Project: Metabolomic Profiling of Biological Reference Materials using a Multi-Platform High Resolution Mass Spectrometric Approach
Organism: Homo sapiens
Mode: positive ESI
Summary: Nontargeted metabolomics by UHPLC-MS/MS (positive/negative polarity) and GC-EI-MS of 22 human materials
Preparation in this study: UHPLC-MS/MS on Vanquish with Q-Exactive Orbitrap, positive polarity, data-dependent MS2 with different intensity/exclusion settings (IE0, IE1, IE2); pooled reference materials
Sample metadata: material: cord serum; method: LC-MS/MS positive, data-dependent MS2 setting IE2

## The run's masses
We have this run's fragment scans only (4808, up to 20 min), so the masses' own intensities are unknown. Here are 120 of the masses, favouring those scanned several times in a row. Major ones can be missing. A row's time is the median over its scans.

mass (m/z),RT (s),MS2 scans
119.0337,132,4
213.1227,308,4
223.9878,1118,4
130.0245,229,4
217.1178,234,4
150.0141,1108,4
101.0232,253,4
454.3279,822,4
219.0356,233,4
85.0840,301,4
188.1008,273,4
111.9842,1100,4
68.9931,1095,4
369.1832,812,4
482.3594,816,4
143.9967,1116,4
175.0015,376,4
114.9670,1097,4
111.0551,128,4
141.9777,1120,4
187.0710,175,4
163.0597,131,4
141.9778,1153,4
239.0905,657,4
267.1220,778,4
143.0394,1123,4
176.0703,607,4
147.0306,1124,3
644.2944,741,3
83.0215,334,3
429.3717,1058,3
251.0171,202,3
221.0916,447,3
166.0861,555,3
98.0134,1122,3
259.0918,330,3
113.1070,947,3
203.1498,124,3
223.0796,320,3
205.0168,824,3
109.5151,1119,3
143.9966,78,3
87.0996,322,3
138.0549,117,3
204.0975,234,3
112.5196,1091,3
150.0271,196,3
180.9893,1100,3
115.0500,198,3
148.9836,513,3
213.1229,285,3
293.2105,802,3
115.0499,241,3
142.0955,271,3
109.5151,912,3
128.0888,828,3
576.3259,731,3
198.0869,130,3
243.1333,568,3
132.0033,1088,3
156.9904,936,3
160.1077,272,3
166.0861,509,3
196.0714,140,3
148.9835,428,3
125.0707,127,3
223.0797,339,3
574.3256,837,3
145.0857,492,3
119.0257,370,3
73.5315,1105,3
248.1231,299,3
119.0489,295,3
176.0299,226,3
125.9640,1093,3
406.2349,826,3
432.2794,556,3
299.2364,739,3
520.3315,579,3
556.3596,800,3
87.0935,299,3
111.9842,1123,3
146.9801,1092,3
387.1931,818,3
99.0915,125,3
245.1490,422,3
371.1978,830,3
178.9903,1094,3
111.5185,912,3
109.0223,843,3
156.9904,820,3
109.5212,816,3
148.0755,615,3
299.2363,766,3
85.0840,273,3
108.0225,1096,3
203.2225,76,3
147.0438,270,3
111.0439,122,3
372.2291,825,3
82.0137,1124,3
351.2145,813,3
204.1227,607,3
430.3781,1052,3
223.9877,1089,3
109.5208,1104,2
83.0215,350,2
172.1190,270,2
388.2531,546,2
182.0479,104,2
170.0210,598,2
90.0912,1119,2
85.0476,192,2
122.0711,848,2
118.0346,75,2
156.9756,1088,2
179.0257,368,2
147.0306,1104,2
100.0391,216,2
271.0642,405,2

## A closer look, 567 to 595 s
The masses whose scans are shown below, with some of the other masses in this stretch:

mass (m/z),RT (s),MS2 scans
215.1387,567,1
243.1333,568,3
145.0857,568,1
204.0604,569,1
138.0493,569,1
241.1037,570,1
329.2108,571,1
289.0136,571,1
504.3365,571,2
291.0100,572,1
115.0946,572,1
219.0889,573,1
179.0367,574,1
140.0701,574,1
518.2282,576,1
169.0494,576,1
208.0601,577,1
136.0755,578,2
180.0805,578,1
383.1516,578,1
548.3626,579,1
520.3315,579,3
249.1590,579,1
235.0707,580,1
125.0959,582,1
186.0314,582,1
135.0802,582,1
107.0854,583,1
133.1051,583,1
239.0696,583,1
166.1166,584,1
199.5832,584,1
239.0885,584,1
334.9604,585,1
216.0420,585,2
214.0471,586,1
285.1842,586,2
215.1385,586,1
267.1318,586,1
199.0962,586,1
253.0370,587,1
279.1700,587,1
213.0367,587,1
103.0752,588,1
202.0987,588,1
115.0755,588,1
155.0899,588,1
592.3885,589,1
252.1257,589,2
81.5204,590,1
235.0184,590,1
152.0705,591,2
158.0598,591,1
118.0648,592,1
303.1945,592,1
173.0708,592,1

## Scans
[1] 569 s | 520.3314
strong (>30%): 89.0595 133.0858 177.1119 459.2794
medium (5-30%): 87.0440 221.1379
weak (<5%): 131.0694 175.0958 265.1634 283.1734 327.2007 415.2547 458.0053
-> Tentative: undecaethylene glycol (C22H46O12, [M+NH4]+), OCCOCCOCCOCCOCCOCCOCCOCCOCCOCCOCCO, or a close isomer. Class: Organooxygen compounds.
Peak assignments:
  87.0440 C4H7O2+
  89.0595 C4H9O2+
  131.0694 C6H11O3+
  133.0858 C6H13O3+
  175.0958 C8H15O4+
  177.1119 C8H17O4+
  221.1379 C10H21O5+

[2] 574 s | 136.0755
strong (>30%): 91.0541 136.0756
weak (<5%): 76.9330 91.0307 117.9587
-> Ion formula C8H10NO+; adduct and structure open.
Peak assignments:
  91.0541 C7H7+ loss of CH3NO
  136.0756 C8H10NO+ precursor

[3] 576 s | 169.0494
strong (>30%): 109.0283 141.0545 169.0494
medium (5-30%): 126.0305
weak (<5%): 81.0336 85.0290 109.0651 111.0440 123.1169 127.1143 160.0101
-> Likely formula C8H8O4 ([M+H]+, ion C8H9O4+).
Peak assignments:
  81.0336 C5H5O+ loss of C3H4O3
  109.0283 C6H5O2+ loss of C2H4O2
  111.0440 C6H7O2+ loss of C2H2O2
  126.0305 C6H6O3+•
  141.0545 C7H9O3+ loss of CO
  169.0494 C8H9O4+ precursor

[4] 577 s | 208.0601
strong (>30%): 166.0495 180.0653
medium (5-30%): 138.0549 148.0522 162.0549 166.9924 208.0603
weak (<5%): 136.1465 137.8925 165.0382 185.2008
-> Ion formula C10H10NO4+; adduct and structure open.
Peak assignments:
  138.0549 C7H8NO2+ loss of C3H2O2
  148.0522 C9H8O2+•
  162.0549 C9H8NO2+ loss of CH2O2
  166.0495 C8H8NO3+ loss of C2H2O
  180.0653 C9H10NO3+ loss of CO
  208.0603 C10H10NO4+ precursor

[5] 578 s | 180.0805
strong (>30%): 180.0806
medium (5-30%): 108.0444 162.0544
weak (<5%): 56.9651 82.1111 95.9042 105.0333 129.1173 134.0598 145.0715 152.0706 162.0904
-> Unassigned.

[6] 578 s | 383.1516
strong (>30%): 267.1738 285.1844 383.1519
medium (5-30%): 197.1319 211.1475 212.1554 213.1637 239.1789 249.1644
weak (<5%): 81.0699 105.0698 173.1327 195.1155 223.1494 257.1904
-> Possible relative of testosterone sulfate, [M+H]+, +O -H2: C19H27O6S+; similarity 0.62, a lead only.

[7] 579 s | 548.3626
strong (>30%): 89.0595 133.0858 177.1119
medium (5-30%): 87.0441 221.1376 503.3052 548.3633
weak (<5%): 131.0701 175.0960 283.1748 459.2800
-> Likely formula C24H50O12 ([M+NH4]+, ion C24H54NO12+). Class: Organooxygen compounds.
Peak assignments:
  87.0441 C4H7O2+
  89.0595 C4H9O2+
  133.0858 C6H13O3+
  177.1119 C8H17O4+
  221.1376 C10H21O5+
  503.3052 C22H47O12+ loss of C2H7N
  548.3633 C24H54NO12+ precursor
Possible structures for C24H50O12 [M+NH4]+ (probability):
  0.13 CCOCCOCCOCCOCCOCCOCCOCCOCCOCCOCCOCCO (in silico)
  0.87 something else

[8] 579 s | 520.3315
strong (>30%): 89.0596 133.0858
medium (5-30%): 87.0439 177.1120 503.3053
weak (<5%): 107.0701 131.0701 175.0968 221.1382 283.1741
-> C22H46O12, seen as [M+NH4]+. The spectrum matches undecaethylene glycol, OCCOCCOCCOCCOCCOCCOCCOCCOCCOCCOCCO (MSI level 2).
Peak assignments:
  87.0439 C4H7O2+
  89.0596 C4H9O2+
  131.0701 C6H11O3+
  133.0858 C6H13O3+
  175.0968 C8H15O4+
  177.1120 C8H17O4+
  221.1382 C10H21O5+
  503.3053 C22H47O12+ loss of NH3

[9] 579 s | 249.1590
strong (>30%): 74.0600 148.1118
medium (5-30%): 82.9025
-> Likely formula C14H20N2O2 ([M+H]+, ion C14H21N2O2+).
Peak assignments:
  74.0600 C3H8NO+ loss of C11H13NO
  148.1118 C10H14N+ loss of C4H7NO2

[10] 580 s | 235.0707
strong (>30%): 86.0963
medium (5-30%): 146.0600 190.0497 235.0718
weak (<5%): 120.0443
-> Ion formula C11H11N2O4+; adduct and structure open. This scan alone may not settle the call. Some main peaks are unassigned, so the spectrum may be mixed.

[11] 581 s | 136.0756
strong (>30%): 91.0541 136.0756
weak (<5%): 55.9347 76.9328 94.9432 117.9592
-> Ion formula C8H10NO+; adduct and structure open. Class: Benzene and substituted derivatives.
Peak assignments:
  91.0541 C7H7+ loss of CH3NO
  136.0756 C8H10NO+ precursor

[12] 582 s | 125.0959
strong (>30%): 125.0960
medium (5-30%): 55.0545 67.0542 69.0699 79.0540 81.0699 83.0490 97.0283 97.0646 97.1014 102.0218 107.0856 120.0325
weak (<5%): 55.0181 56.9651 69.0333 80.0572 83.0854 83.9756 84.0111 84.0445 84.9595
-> Ion formula C8H13O+; adduct and structure open.
Peak assignments:
  55.0181 C3H3O+ loss of C5H10
  55.0545 C4H7+ loss of C4H6O
  67.0542 C5H7+ loss of C3H6O
  69.0333 C4H5O+ loss of C4H8
  69.0699 C5H9+ loss of C3H4O
  79.0540 C6H7+ loss of C2H6O
  81.0699 C6H9+ loss of C2H4O
  83.0490 C5H7O+ loss of C3H6
  83.0854 C6H11+ loss of C2H2O
  97.0646 C6H9O+ loss of C2H4
  97.1014 C7H13+ loss of CO
  107.0856 C8H11+ loss of H2O
  125.0960 C8H13O+ precursor

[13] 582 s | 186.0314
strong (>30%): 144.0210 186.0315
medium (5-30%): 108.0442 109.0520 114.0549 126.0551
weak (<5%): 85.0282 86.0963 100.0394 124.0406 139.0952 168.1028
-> Likely formula C8H8ClNO2 ([M+H]+, ion C8H9ClNO2+).
Peak assignments:
  85.0282 C4H5O2+ loss of C4H4ClN
  100.0394 C4H6NO2+ loss of C4H3Cl
  108.0442 C6H6NO+ loss of C2H3ClO
  109.0520 C6H7NO+•
  114.0549 C5H8NO2+ loss of C3HCl
  126.0551 C6H8NO2+ loss of C2HCl
  144.0210 C6H7ClNO+ loss of C2H2O
  186.0315 C8H9ClNO2+ precursor
Possible structures for C8H8ClNO2 [M+H]+ (probability):
  0.41 N-(3-chloro-4-hydroxyphenyl)acetamide, CC(=O)Nc1ccc(O)c(Cl)c1
  0.59 something else

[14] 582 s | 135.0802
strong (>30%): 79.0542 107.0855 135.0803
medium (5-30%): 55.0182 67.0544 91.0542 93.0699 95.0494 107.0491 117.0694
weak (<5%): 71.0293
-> Ion formula C9H11O+; adduct and structure open.
Peak assignments:
  55.0182 C3H3O+ loss of C6H8
  67.0544 C5H7+ loss of C4H4O
  79.0542 C6H7+ loss of C3H4O
  91.0542 C7H7+ loss of C2H4O
  93.0699 C7H9+ loss of C2H2O
  95.0494 C6H7O+ loss of C3H4
  107.0491 C7H7O+ loss of C2H4
  107.0855 C8H11+ loss of CO
  117.0694 C9H9+ loss of H2O
  135.0803 C9H11O+ precursor

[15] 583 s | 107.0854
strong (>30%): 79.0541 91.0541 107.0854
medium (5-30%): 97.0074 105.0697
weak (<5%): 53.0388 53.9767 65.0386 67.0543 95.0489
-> Ion formula C8H11+; adduct and structure open.
Peak assignments:
  79.0541 C6H7+ loss of C2H4
  91.0541 C7H7+ loss of CH4
  107.0854 C8H11+ precursor

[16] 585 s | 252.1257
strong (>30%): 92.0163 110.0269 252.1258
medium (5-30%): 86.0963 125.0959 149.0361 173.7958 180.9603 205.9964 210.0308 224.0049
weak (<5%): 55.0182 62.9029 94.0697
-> Small ions: 86.0963 C5H12N+. Commonly read as 86.0963 (leucine or isoleucine immonium), though other structures fit. Tentative formulas, best first: C10H22NO4S+, score 0.48.

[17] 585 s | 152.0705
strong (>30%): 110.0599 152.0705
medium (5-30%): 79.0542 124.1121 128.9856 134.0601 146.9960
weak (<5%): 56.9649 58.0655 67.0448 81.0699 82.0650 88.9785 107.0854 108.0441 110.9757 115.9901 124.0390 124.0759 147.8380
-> Ion formula C8H10NO2+; adduct and structure open.
Peak assignments:
  79.0542 C6H7+ loss of C2H3NO2
  81.0699 C6H9+ loss of C2HNO2
  82.0650 C5H8N+ loss of C3H2O2
  108.0441 C6H6NO+ loss of C2H4O
  110.0599 C6H8NO+ loss of C2H2O
  124.0390 C6H6NO2+ loss of C2H4
  124.0759 C7H10NO+ loss of CO
  134.0601 C8H8NO+ loss of H2O
  152.0705 C8H10NO2+ precursor
Possible structures for C8H9NO2 [M+H]+ (probability):
  0.35 Acetaminophen, CC(=O)Nc1ccc(O)cc1
  0.04 1,2,3,6-Tetrahydrophthalimide, O=C1NC(=O)C2CC=CCC12
  0.61 something else

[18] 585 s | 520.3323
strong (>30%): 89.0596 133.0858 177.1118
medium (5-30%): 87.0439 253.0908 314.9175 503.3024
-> [M+NH4]+, C22H46O12, OCCOCCOCCOCCOCCOCCOCCOCCOCCOCCOCCO, undecaethylene glycol [level 2].
Peak assignments:
  87.0439 C4H7O2+
  89.0596 C4H9O2+
  133.0858 C6H13O3+
  177.1118 C8H17O4+

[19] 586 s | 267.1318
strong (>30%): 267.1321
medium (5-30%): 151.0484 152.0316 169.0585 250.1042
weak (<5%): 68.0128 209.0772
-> [M+Na]+ of C11H20N2O4; probably hexanoylglutamine, CCCCCC(=O)NC(CCC(N)=O)C(=O)O or a near isomer. Class: Carboxylic acids and derivatives.
Peak assignments:
  68.0128 C3H2NO+ loss of C8H18NNaO3
  151.0484 C5H8N2NaO2+ loss of C6H12O2
  152.0316 C5H7NNaO3+ loss of C6H13NO
  169.0585 C5H10N2NaO3+ loss of C6H10O
  209.0772 C9H14NaO4+ loss of C2H6N2
  250.1042 C11H17NNaO4+ loss of NH3
  267.1321 C11H20N2NaO4+ precursor
Possible structures for C11H20N2O4 [M+Na]+ (probability):
  0.35 hexanoylglutamine, CCCCCC(=O)NC(CCC(N)=O)C(=O)O
  0.07 isocaproylglutamine, CC(C)CCC(=O)NC(CCC(N)=O)C(=O)O
  0.58 something else

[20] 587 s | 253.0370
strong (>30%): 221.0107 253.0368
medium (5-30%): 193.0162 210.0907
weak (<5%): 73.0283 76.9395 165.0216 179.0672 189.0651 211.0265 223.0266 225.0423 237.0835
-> Likely formula C11H9ClN2O3 ([M+H]+, ion C11H10ClN2O3+).
Peak assignments:
  73.0283 C3H5O2+ loss of C8H5ClN2O
  165.0216 C8H6ClN2+ loss of C3H4O3
  189.0651 C10H9N2O2+ loss of CHClO
  193.0162 C9H6ClN2O+ loss of C2H4O2
  211.0265 C9H8ClN2O2+ loss of C2H2O
  221.0107 C10H6ClN2O2+ loss of CH4O
  223.0266 C10H8ClN2O2+ loss of CH2O
  225.0423 C10H10ClN2O2+ loss of CO
  253.0368 C11H10ClN2O3+ precursor

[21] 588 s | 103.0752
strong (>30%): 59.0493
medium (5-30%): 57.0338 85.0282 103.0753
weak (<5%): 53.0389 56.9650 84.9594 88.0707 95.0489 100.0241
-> Ion formula C5H11O2+; adduct and structure open.
Peak assignments:
  57.0338 C3H5O+ loss of C2H6O
  59.0493 C3H7O+ loss of C2H4O
  103.0753 C5H11O2+ precursor
Possible structures for C5H10O2 [M+H]+ (probability):
  0.18 2,4-Dimethyl-1,3-dioxolane, CC1COC(C)O1
  0.82 something else

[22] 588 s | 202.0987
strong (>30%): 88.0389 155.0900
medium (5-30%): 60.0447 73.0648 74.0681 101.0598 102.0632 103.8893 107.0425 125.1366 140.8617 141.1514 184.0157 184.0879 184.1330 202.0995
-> Precursor loses H2O to 184.0879. Small ions: 73.0648 C4H9O+, 60.0447 C2H6NO+.

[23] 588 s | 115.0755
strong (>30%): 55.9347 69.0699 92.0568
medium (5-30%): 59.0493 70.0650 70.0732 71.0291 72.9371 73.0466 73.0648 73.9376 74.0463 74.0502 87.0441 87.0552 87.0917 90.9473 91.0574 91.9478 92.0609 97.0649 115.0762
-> Likely formula C6H10O2 ([M+H]+, ion C6H11O2+).

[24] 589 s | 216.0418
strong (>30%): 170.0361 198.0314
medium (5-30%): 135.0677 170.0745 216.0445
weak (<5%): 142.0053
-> Likely formula C9H10ClNO3 ([M+H]+, ion C9H11ClNO3+).
Peak assignments:
  135.0677 C8H9NO+•
  170.0361 C8H9ClNO+ loss of CH2O2
  198.0314 C9H9ClNO2+ loss of H2O
Possible structures for C9H10ClNO3 [M+H]+ (probability):
  0.11 3-Chlorotyrosine, NC(Cc1ccc(O)c(Cl)c1)C(=O)O
  0.04 2-amino-4-chloro-3-hydroxy-5,6-dimethylbenzoic acid, Cc1c(C)c(C(=O)O)c(N)c(O)c1Cl
  0.85 something else

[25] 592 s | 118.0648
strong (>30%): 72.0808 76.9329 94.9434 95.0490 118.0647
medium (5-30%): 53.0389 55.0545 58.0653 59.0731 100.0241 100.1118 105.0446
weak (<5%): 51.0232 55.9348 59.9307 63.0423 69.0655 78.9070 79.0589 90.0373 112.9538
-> Ion formula C8H8N+; adduct and structure open.

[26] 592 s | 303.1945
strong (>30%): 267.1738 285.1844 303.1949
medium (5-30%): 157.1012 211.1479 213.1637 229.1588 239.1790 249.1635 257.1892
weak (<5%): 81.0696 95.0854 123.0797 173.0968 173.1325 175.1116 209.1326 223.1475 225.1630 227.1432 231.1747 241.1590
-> Ion formula C19H27O3+; adduct and structure open. Class: Steroids and steroid derivatives.
Peak assignments:
  81.0696 C6H9+
  95.0854 C7H11+
  123.0797 C8H11O+ loss of C11H16O2
  157.1012 C12H13+ loss of C7H14O3
  173.1325 C13H17+ loss of C6H10O3
  175.1116 C12H15O+ loss of C7H12O2
  209.1326 C16H17+
  211.1479 C16H19+ loss of C3H8O3
  213.1637 C16H21+ loss of C3H6O3
  223.1475 C17H19+
  225.1630 C17H21+ loss of C2H6O3
  227.1432 C16H19O+ loss of C3H8O2
  229.1588 C16H21O+ loss of C3H6O2
  231.1747 C16H23O+ loss of C3H4O2
  239.1790 C18H23+ loss of CH2O2 + H2O
  241.1590 C17H21O+ loss of C2H6O2
  249.1635 C19H21+ loss of 3 H2O
  257.1892 C18H25O+ loss of CH2O2
  267.1738 C19H23O+ loss of 2 H2O
  285.1844 C19H25O2+ loss of H2O
  303.1949 C19H27O3+ precursor

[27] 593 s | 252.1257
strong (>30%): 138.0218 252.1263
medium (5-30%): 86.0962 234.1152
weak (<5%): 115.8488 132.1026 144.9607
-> Tentative composition C10H22NO4S+.
Peak assignments:
  86.0962 C5H12N+ loss of C5H10O4S
  138.0218 C3H8NO3S+ loss of C7H14O
  234.1152 C10H20NO3S+ loss of H2O
  252.1263 C10H22NO4S+ precursor
Possible structures for C10H21NO4S [M+H]+ (probability):
  0.20 CC(C)(C)C(CCO)NC(=O)CS(C)(=O)=O
  0.80 something else

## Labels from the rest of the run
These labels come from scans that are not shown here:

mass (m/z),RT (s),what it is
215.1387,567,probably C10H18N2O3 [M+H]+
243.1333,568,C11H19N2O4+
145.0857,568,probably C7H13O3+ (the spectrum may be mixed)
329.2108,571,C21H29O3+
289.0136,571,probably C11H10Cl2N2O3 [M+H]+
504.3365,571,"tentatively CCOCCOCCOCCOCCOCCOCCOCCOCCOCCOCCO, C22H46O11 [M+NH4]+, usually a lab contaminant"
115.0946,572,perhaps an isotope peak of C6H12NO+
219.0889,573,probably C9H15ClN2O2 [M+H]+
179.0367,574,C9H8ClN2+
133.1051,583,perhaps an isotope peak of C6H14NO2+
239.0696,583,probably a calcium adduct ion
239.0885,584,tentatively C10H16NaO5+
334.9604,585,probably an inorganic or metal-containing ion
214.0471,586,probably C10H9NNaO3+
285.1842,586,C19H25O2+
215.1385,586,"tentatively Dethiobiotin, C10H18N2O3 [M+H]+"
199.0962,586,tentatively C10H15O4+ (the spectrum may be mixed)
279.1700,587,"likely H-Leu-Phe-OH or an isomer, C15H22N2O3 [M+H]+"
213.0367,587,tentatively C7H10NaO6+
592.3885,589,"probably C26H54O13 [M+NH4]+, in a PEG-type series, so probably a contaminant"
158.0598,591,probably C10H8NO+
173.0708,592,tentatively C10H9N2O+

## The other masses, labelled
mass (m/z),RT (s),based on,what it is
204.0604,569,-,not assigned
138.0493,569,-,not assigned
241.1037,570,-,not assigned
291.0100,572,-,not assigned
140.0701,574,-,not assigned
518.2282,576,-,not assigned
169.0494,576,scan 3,probably C8H8O4 [M+H]+
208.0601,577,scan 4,C10H10NO4+
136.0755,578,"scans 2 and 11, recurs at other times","C8H10NO+ (perhaps background, or a peak's tail)"
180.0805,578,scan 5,not assigned
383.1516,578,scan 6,not assigned
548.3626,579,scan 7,"probably C24H50O12 [M+NH4]+, in a PEG-type series, so probably a contaminant"
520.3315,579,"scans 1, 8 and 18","putatively undecaethylene glycol, C22H46O12 [M+NH4]+, usually a lab contaminant"
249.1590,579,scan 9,probably C14H20N2O2 [M+H]+
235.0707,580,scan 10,probably C11H11N2O4+ (the spectrum may be mixed)
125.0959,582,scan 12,C8H13O+
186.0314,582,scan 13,probably C8H8ClNO2 [M+H]+
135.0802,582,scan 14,C9H11O+
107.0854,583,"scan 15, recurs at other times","C8H11+ (perhaps background, or a peak's tail)"
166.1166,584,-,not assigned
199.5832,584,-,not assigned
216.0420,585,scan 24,probably C9H10ClNO3 [M+H]+
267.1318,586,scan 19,"likely hexanoylglutamine or an isomer, C11H20N2O4 [M+Na]+"
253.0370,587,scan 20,probably C11H9ClN2O3 [M+H]+
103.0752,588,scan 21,C5H11O2+
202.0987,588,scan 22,not assigned
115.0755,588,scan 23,probably C6H10O2 [M+H]+
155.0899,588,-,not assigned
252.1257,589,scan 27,tentatively C10H22NO4S+
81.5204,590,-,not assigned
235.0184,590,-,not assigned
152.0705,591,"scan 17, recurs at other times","C8H10NO2+ (perhaps background, or a peak's tail)"
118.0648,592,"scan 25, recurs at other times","probably C8H8N+ (perhaps background, or a peak's tail)"
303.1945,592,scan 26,C19H27O3+